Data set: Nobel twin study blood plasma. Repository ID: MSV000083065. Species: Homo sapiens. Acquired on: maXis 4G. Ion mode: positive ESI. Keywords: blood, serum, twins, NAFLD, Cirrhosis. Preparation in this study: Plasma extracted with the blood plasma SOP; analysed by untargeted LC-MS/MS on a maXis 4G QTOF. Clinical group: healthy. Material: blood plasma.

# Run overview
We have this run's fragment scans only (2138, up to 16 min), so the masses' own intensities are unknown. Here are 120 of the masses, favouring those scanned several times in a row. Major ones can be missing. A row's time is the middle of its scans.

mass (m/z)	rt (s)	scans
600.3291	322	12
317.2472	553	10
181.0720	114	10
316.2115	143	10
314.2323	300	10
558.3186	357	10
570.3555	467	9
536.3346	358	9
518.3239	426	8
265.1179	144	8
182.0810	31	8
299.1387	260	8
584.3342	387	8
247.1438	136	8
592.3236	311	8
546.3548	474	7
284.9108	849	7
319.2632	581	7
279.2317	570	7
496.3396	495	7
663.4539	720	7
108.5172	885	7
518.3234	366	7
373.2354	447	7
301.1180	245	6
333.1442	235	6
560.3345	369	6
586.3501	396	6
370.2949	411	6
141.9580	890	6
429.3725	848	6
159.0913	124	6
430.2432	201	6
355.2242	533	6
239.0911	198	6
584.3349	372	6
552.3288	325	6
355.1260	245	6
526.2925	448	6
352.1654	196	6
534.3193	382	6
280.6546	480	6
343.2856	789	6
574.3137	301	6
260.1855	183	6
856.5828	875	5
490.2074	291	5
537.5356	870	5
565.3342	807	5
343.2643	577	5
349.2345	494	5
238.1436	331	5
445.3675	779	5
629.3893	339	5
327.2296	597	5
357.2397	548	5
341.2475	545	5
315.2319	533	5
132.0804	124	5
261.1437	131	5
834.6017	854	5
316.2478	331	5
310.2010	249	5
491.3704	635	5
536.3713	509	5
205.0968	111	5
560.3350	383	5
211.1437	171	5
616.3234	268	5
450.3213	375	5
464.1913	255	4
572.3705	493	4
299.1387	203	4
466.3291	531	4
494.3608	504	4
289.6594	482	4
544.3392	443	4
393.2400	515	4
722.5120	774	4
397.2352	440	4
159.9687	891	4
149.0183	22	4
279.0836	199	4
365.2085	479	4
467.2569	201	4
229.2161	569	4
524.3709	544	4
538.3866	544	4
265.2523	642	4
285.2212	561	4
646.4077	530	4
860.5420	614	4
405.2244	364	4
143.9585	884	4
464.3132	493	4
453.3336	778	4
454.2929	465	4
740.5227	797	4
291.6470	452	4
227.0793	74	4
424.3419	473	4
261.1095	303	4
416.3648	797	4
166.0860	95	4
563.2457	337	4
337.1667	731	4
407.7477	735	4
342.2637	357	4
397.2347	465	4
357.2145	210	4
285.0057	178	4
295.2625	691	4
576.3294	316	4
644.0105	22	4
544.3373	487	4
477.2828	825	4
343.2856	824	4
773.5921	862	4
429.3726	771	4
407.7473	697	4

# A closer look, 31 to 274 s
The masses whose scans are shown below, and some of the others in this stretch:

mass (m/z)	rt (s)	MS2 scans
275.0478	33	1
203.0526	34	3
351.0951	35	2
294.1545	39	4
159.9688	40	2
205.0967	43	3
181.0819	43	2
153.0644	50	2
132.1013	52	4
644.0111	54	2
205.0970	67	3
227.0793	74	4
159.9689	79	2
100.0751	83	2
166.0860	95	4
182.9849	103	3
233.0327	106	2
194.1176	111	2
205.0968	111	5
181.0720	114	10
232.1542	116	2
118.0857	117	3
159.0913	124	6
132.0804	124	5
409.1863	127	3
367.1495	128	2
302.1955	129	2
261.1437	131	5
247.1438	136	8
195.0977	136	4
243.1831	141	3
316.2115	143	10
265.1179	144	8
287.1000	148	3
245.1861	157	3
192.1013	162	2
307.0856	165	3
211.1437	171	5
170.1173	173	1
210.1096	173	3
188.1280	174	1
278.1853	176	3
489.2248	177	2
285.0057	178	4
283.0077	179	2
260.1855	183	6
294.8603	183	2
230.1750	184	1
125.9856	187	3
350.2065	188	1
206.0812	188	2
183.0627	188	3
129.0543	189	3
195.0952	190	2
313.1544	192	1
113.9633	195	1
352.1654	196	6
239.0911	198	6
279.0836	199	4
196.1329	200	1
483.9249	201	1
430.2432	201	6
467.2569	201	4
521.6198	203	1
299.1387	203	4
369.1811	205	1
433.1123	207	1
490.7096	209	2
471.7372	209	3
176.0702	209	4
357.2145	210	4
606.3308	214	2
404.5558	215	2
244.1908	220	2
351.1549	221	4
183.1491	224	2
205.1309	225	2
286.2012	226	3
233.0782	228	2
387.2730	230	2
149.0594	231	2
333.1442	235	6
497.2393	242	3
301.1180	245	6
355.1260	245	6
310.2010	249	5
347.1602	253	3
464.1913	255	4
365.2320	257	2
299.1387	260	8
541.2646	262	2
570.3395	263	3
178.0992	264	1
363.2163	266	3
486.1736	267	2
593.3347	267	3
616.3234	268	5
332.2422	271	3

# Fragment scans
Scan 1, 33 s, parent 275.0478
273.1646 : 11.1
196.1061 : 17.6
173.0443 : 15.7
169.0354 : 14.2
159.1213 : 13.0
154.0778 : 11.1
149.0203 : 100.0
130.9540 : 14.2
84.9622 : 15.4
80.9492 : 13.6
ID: Best ion formula, uncertain: C13H11N2O3S+. This scan alone may not settle the call. Some main peaks are unassigned, so the spectrum may be mixed.

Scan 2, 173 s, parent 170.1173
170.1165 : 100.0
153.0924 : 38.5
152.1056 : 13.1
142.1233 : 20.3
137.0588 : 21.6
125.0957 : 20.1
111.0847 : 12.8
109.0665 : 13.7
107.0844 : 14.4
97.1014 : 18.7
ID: Ion formula C9H16NO2+; adduct and structure open. This scan alone may not settle the call.

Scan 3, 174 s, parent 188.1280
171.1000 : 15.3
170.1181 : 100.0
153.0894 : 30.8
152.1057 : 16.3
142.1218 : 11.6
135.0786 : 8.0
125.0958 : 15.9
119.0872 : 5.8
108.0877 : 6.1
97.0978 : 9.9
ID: Ion C9H18NO3+, likely [M+H]+ of C9H17NO3; structure open.

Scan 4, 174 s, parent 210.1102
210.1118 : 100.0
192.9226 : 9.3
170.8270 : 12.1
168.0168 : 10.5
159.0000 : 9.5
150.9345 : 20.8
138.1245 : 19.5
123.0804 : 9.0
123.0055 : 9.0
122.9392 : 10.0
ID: Appears at about the same time as scan 3, and together they fit one molecule, C9H17NO3, as [M+H]+ there and [M+Na]+ here. From this scan alone: Not annotated.

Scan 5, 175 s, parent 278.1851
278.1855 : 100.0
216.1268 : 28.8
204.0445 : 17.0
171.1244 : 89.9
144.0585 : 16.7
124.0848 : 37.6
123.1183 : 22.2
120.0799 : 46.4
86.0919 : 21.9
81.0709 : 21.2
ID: Fragments with one fitting formula: 120.0799 C8H10N+. Possible markers: 120.0799 (phenylalanine immonium).

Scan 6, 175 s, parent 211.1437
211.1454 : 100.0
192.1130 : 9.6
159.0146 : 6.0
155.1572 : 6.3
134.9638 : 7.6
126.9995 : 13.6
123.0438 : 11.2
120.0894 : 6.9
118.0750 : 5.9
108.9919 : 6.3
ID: Fragments with one fitting formula: 123.0438 C7H7O2+.

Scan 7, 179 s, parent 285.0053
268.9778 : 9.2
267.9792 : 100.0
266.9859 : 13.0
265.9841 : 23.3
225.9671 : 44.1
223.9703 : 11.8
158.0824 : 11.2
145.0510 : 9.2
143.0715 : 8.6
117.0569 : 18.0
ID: Mass differences fit NH3 to 267.9792.

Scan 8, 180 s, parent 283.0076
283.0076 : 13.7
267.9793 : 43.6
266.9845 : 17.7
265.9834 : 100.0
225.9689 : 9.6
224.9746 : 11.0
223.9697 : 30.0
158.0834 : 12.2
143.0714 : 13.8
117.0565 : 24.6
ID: Best ion formula, uncertain: C11H12BrN2O2+. This scan alone may not settle the call.

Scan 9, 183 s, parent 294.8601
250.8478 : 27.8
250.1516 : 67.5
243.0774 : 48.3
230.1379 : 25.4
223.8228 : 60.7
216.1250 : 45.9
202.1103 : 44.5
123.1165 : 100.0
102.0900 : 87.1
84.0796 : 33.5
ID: Unknown.

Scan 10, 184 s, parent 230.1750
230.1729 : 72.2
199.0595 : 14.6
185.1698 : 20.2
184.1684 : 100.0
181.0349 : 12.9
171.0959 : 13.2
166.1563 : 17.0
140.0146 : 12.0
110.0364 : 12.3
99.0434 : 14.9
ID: Mass differences fit CH2O2 to 184.1684. Fragments with one fitting formula: 99.0434 C5H7O2+. Formula candidates: C12H24NO3+ 0.23.

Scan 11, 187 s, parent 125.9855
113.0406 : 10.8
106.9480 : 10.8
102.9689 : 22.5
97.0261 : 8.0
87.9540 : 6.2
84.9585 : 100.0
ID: Likely inorganic or metal-containing ion. (p = 0.80)

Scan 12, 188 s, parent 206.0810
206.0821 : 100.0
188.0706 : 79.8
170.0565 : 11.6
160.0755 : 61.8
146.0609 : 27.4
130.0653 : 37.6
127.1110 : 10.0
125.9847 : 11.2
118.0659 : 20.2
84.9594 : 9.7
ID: Mass differences fit H2O to 188.0706, CH2O2 to 160.0755, C2H4O2 to 146.0609. Formula candidates: C11H12NO3+ 0.96. Top candidate: [M+H]+ of C11H11NO3. Assuming C11H12NO3+: assigned product ions: 188.0706 C11H10NO2+, 160.0755 C10H10NO+, 130.0653 C9H8N+. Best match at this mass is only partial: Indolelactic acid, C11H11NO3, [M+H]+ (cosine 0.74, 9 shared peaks).

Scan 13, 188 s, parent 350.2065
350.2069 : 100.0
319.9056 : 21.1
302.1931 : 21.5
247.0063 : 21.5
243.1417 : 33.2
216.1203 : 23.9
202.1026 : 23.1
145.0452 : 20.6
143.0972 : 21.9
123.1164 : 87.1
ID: Best ion formula, uncertain: C18H28N3O4+. This scan alone may not settle the call. Some main peaks are unassigned, so the spectrum may be mixed.

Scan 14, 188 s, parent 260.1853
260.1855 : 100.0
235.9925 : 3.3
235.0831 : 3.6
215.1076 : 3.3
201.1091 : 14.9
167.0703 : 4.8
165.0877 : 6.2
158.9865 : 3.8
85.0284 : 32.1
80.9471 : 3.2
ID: Best ion formula, uncertain: C13H26NO4+.

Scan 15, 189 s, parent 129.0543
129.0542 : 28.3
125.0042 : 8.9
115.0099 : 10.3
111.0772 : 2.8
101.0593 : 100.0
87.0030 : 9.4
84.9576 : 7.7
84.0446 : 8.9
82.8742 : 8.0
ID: Ion C6H9O3+, likely [M+H]+ of C6H8O3; structure open. (p = 0.74).
Structure candidates for C6H8O3 [M+H]+, most likely first: 4,4-dimethyl-5-methylidenedioxolan-3-one, C=C1OOC(=O)C1(C)C, p=9% | Furaneol, CC1=C(O)C(=O)C(C)O1, p=3% | none of these, p=88%
Assigned peaks: 101.0593 = C5H9O2+ (loss of CO) | 129.0542 = C6H9O3+ (precursor)

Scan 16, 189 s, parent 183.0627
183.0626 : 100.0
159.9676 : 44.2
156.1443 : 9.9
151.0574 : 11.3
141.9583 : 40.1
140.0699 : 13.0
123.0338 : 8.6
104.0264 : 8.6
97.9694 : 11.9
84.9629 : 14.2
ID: Likely inorganic or metal-containing ion. This scan alone may not settle the call. (p = 0.78)

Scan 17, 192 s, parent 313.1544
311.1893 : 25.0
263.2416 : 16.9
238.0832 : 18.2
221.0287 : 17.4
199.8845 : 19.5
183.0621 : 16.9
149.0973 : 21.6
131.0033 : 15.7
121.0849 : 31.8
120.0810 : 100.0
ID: Tentatively Phe-Phe, NC(Cc1ccccc1)C(=O)NC(Cc1ccccc1)C(=O)O or a related isomer (C18H20N2O3, [M+H]+). Some main peaks are unassigned, so the spectrum may be mixed.

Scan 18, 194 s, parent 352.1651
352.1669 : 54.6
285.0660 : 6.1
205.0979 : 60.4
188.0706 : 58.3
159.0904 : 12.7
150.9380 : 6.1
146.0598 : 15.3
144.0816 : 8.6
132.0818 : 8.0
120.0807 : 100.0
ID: Fragments with one fitting formula: 120.0807 C8H10N+. Possible markers: 120.0807 (phenylalanine immonium).

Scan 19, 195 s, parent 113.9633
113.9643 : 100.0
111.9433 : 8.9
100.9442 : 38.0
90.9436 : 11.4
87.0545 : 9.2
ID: Likely inorganic or metal-containing ion. (p = 0.65)

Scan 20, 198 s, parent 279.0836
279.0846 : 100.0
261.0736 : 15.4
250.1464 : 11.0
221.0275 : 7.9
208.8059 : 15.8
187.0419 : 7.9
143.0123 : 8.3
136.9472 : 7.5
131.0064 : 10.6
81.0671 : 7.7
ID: Best ion formula, uncertain: C12H16NaO6+. This scan alone may not settle the call.

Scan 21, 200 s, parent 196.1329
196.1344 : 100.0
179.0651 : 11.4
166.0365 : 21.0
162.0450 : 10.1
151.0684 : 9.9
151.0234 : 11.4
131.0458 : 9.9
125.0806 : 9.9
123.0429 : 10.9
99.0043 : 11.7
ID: No confident match or formula.

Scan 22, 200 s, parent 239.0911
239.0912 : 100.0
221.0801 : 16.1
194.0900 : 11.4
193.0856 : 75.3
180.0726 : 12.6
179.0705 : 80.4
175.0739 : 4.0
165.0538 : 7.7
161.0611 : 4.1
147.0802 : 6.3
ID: Ion C12H15O5+, likely [M+H]+ of C12H14O5; structure open. (p = 0.78).
Structure candidates for C12H14O5 [M+H]+, most likely first: 3-carboxy-4-methyl-5-propylene-2-furanpropanoic acid, CC=Cc1oc(CCC(=O)O)c(C(=O)O)c1C, p=32% | 3,4-dimethyl-5-carboxyethyl-2-furanacrylic acid, Cc1c(C=CC(=O)O)oc(CCC(=O)O)c1C, p=5% | none of these, p=63%
Assigned peaks: 147.0802 = C10H11O+ (loss of C2H4O4) | 165.0538 = C9H9O3+ (loss of C3H6O2) | 175.0739 = C11H11O2+ (loss of CH2O2 + H2O) | 179.0705 = C10H11O3+ (loss of C2H4O2) | 193.0856 = C11H13O3+ (loss of CH2O2) | 221.0801 = C12H13O4+ (loss of H2O) | 239.0912 = C12H15O5+ (precursor)

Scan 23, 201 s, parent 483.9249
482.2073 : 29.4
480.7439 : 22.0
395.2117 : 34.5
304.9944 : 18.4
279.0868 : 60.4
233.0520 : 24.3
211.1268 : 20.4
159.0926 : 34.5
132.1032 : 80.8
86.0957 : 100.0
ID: Fragments with one fitting formula: 86.0957 C5H12N+. Possible markers: 86.0957 (leucine or isoleucine immonium).

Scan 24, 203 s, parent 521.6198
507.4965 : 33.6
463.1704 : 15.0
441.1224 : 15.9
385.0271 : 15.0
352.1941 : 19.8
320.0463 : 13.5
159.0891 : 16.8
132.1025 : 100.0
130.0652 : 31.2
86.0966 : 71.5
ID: Fragments with one fitting formula: 130.0652 C9H8N+, 86.0966 C5H12N+. Possible markers: 130.0652 (indole methylene), 86.0966 (leucine or isoleucine immonium).

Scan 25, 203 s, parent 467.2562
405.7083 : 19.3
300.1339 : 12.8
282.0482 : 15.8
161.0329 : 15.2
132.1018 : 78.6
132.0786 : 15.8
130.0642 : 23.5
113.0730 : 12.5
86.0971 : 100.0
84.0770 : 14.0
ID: Best ion formula, uncertain: C25H32FN6O2+. This scan alone may not settle the call. (p = 0.76).
Assigned peaks: 86.0971 = C5H12N+ | 130.0642 = C9H8N+ | 132.1018 = C6H14NO2+

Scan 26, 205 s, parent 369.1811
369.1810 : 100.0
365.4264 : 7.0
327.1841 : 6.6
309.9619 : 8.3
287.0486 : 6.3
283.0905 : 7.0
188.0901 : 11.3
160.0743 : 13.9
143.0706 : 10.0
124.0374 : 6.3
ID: Best ion formula, uncertain: C21H25N2O4+.

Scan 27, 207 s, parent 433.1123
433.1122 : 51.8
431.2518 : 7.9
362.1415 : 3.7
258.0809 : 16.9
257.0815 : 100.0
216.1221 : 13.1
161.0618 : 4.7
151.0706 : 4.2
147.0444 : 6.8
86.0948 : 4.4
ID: Best ion formula, uncertain: C21H21O10+. This scan alone may not settle the call.

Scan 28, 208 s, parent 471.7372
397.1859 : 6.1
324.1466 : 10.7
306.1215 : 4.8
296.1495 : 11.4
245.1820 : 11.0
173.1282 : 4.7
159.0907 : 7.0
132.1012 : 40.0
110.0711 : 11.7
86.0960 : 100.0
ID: Fragments with one fitting formula: 159.0907 C10H11N2+, 132.1012 C6H14NO2+, 110.0711 C5H8N3+, 86.0960 C5H12N+. Possible markers: 86.0960 (leucine or isoleucine immonium).

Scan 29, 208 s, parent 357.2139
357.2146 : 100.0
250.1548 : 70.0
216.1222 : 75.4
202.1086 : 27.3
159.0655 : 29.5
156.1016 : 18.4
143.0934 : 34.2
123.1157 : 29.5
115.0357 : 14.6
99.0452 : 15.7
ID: Fragments with one fitting formula: 156.1016 C8H14NO2+.

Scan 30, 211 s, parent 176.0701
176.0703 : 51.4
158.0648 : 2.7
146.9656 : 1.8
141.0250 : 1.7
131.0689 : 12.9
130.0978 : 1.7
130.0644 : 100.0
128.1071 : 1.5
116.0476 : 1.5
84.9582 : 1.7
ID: Ion C10H10NO2+, likely [M+H]+ of C10H9NO2; structure open. This scan alone may not settle the call. (p = 0.88).
Assigned peaks: 130.0644 = C9H8N+ (loss of CH2O2) | 176.0703 = C10H10NO2+ (precursor)

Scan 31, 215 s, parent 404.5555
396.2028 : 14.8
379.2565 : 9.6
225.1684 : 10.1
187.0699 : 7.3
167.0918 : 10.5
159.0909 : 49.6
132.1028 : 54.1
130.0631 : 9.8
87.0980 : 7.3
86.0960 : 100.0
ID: Fragments with one fitting formula: 159.0909 C10H11N2+, 86.0960 C5H12N+. Possible markers: 159.0909 (tryptophan immonium), 86.0960 (leucine or isoleucine immonium).

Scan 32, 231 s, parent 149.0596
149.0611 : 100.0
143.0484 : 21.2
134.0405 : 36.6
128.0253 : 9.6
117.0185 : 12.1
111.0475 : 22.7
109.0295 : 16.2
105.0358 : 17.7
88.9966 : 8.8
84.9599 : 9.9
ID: No confident match or formula.

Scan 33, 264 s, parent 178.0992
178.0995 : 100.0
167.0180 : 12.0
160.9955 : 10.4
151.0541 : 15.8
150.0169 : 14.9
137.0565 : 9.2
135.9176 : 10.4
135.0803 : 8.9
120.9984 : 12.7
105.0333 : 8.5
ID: Fragments with one fitting formula: 135.0803 C9H11O+.

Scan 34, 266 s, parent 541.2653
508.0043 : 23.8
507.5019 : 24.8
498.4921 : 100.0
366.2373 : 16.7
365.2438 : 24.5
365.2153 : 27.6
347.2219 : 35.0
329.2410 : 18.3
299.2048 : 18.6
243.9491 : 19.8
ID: Best ion formula, uncertain: C27H41O11+. This scan alone may not settle the call. Some main peaks are unassigned, so the spectrum may be mixed.

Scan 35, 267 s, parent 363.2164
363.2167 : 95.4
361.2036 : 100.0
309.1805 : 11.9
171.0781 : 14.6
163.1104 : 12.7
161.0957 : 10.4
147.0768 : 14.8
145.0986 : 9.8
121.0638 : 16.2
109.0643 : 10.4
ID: Best ion formula, uncertain: C21H31O5+.

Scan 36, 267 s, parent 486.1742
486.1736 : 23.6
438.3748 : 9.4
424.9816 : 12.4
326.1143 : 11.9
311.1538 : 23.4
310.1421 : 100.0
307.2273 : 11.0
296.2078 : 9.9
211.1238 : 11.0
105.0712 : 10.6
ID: Best ion formula, uncertain: C23H29NNaO9+. Another ion of the same compound would help confirm this. (p = 0.76).
Assigned peaks: 310.1421 = C19H20NO3+ (loss of C4H9NaO6) | 486.1736 = C23H29NNaO9+ (precursor)

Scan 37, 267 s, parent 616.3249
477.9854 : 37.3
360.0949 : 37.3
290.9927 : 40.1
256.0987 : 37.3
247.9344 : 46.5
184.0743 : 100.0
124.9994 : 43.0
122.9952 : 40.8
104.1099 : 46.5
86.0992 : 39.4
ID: Best ion formula, uncertain: C30H51NO10P+. This scan alone may not settle the call. Some main peaks are unassigned, so the spectrum may be mixed.

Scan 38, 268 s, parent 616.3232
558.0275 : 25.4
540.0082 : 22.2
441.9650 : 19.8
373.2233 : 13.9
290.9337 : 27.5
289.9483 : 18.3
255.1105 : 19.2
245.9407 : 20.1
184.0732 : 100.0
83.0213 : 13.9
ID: Best ion formula, uncertain: C30H51NO10P+. This scan alone may not settle the call.

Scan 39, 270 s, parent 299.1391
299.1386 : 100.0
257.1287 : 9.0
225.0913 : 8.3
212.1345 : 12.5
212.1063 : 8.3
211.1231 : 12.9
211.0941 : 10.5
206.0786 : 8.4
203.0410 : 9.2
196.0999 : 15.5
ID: Best ion formula, uncertain: C17H19N2O3+.

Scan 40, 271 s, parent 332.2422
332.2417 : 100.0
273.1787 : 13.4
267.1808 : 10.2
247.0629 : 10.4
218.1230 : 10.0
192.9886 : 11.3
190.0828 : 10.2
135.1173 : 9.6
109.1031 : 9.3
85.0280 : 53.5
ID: Best ion formula, uncertain: C17H34NO5+. This scan alone may not settle the call.

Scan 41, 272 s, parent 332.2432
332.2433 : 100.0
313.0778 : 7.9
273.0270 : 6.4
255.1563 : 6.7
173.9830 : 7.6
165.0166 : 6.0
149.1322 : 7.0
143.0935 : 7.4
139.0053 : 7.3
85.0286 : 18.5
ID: Ion formula C17H34NO5+; adduct and structure open. This scan alone may not settle the call.

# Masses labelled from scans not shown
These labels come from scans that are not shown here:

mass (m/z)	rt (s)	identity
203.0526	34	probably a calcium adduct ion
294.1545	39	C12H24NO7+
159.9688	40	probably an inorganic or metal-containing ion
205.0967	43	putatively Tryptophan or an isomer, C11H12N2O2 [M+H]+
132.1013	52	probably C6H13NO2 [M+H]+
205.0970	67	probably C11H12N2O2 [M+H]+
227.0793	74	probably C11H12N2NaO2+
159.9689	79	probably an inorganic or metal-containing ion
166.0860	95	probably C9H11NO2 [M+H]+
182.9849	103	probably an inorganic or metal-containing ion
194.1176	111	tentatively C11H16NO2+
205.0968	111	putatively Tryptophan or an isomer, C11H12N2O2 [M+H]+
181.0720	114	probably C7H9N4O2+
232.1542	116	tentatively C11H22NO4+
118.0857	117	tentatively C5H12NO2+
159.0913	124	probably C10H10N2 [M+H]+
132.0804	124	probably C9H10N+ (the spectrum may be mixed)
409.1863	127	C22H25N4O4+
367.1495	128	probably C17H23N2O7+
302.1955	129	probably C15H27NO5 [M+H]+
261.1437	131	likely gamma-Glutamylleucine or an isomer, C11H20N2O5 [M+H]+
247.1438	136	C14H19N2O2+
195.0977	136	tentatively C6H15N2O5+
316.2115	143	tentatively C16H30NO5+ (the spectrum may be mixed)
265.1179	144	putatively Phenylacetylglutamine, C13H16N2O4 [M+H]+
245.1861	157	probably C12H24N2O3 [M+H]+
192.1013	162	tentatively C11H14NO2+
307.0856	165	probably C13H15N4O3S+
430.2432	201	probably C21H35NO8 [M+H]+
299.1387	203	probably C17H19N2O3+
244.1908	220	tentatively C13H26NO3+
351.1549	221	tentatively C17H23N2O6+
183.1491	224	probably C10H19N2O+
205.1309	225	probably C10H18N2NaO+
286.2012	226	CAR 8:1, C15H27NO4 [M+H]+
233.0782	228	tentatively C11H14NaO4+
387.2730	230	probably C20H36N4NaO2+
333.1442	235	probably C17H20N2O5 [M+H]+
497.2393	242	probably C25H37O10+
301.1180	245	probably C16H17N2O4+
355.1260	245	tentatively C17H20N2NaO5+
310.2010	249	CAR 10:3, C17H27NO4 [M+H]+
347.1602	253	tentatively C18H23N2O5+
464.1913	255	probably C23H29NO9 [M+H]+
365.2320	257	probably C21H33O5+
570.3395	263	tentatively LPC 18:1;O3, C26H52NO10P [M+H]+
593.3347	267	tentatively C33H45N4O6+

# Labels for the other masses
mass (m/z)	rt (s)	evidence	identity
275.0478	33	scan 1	tentatively C13H11N2O3S+ (the spectrum may be mixed)
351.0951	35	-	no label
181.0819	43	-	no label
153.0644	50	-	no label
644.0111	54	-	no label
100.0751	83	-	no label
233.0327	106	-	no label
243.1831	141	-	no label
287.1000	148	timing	probably [M+Na]+ of the molecule that gives 265.1179 (putatively Phenylacetylglutamine)
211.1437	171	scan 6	no label
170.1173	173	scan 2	probably C9H16NO2+
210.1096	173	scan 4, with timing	probably [M+Na]+ of the molecule that gives 188.1280 (C9H17NO3)
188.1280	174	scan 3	probably C9H17NO3 [M+H]+
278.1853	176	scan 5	no label
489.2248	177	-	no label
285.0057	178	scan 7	no label
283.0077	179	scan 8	tentatively C11H12BrN2O2+
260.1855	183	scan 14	tentatively C13H26NO4+
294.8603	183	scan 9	no label
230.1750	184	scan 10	no label
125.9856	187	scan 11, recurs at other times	probably an inorganic or metal-containing ion (perhaps background, or a peak's tail)
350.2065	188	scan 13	tentatively C18H28N3O4+ (the spectrum may be mixed)
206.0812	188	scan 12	no label
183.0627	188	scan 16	probably an inorganic or metal-containing ion
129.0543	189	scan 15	probably C6H8O3 [M+H]+
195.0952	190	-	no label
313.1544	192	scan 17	tentatively Phe-Phe or an isomer, C18H20N2O3 [M+H]+ (the spectrum may be mixed)
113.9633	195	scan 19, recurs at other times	probably an inorganic or metal-containing ion (perhaps background, or a peak's tail)
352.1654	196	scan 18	no label
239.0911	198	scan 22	probably C12H14O5 [M+H]+
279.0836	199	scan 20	tentatively C12H16NaO6+
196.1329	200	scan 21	no label
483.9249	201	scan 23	no label
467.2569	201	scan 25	tentatively C25H32FN6O2+
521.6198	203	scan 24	no label
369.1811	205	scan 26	tentatively C21H25N2O4+
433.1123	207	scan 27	tentatively C21H21O10+
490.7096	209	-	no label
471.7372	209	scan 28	no label
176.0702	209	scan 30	probably C10H9NO2 [M+H]+
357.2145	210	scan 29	no label
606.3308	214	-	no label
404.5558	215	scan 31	no label
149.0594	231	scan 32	no label
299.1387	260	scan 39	tentatively C17H19N2O3+
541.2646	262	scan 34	tentatively C27H41O11+ (the spectrum may be mixed)
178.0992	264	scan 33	no label
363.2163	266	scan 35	tentatively C21H31O5+
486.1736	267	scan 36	tentatively C23H29NNaO9+
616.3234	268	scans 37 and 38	tentatively C30H51NO10P+ (the spectrum may be mixed)
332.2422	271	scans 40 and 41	tentatively C17H34NO5+

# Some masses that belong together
- At 144 s, 2 masses probably come from one molecule, putatively Phenylacetylglutamine (C13H16N2O4): 265.1179 [M+H]+ and 287.1000 [M+Na]+.
- At 174 s, 2 masses probably come from one molecule, C9H17NO3: 188.1280 [M+H]+ and 210.1096 [M+Na]+.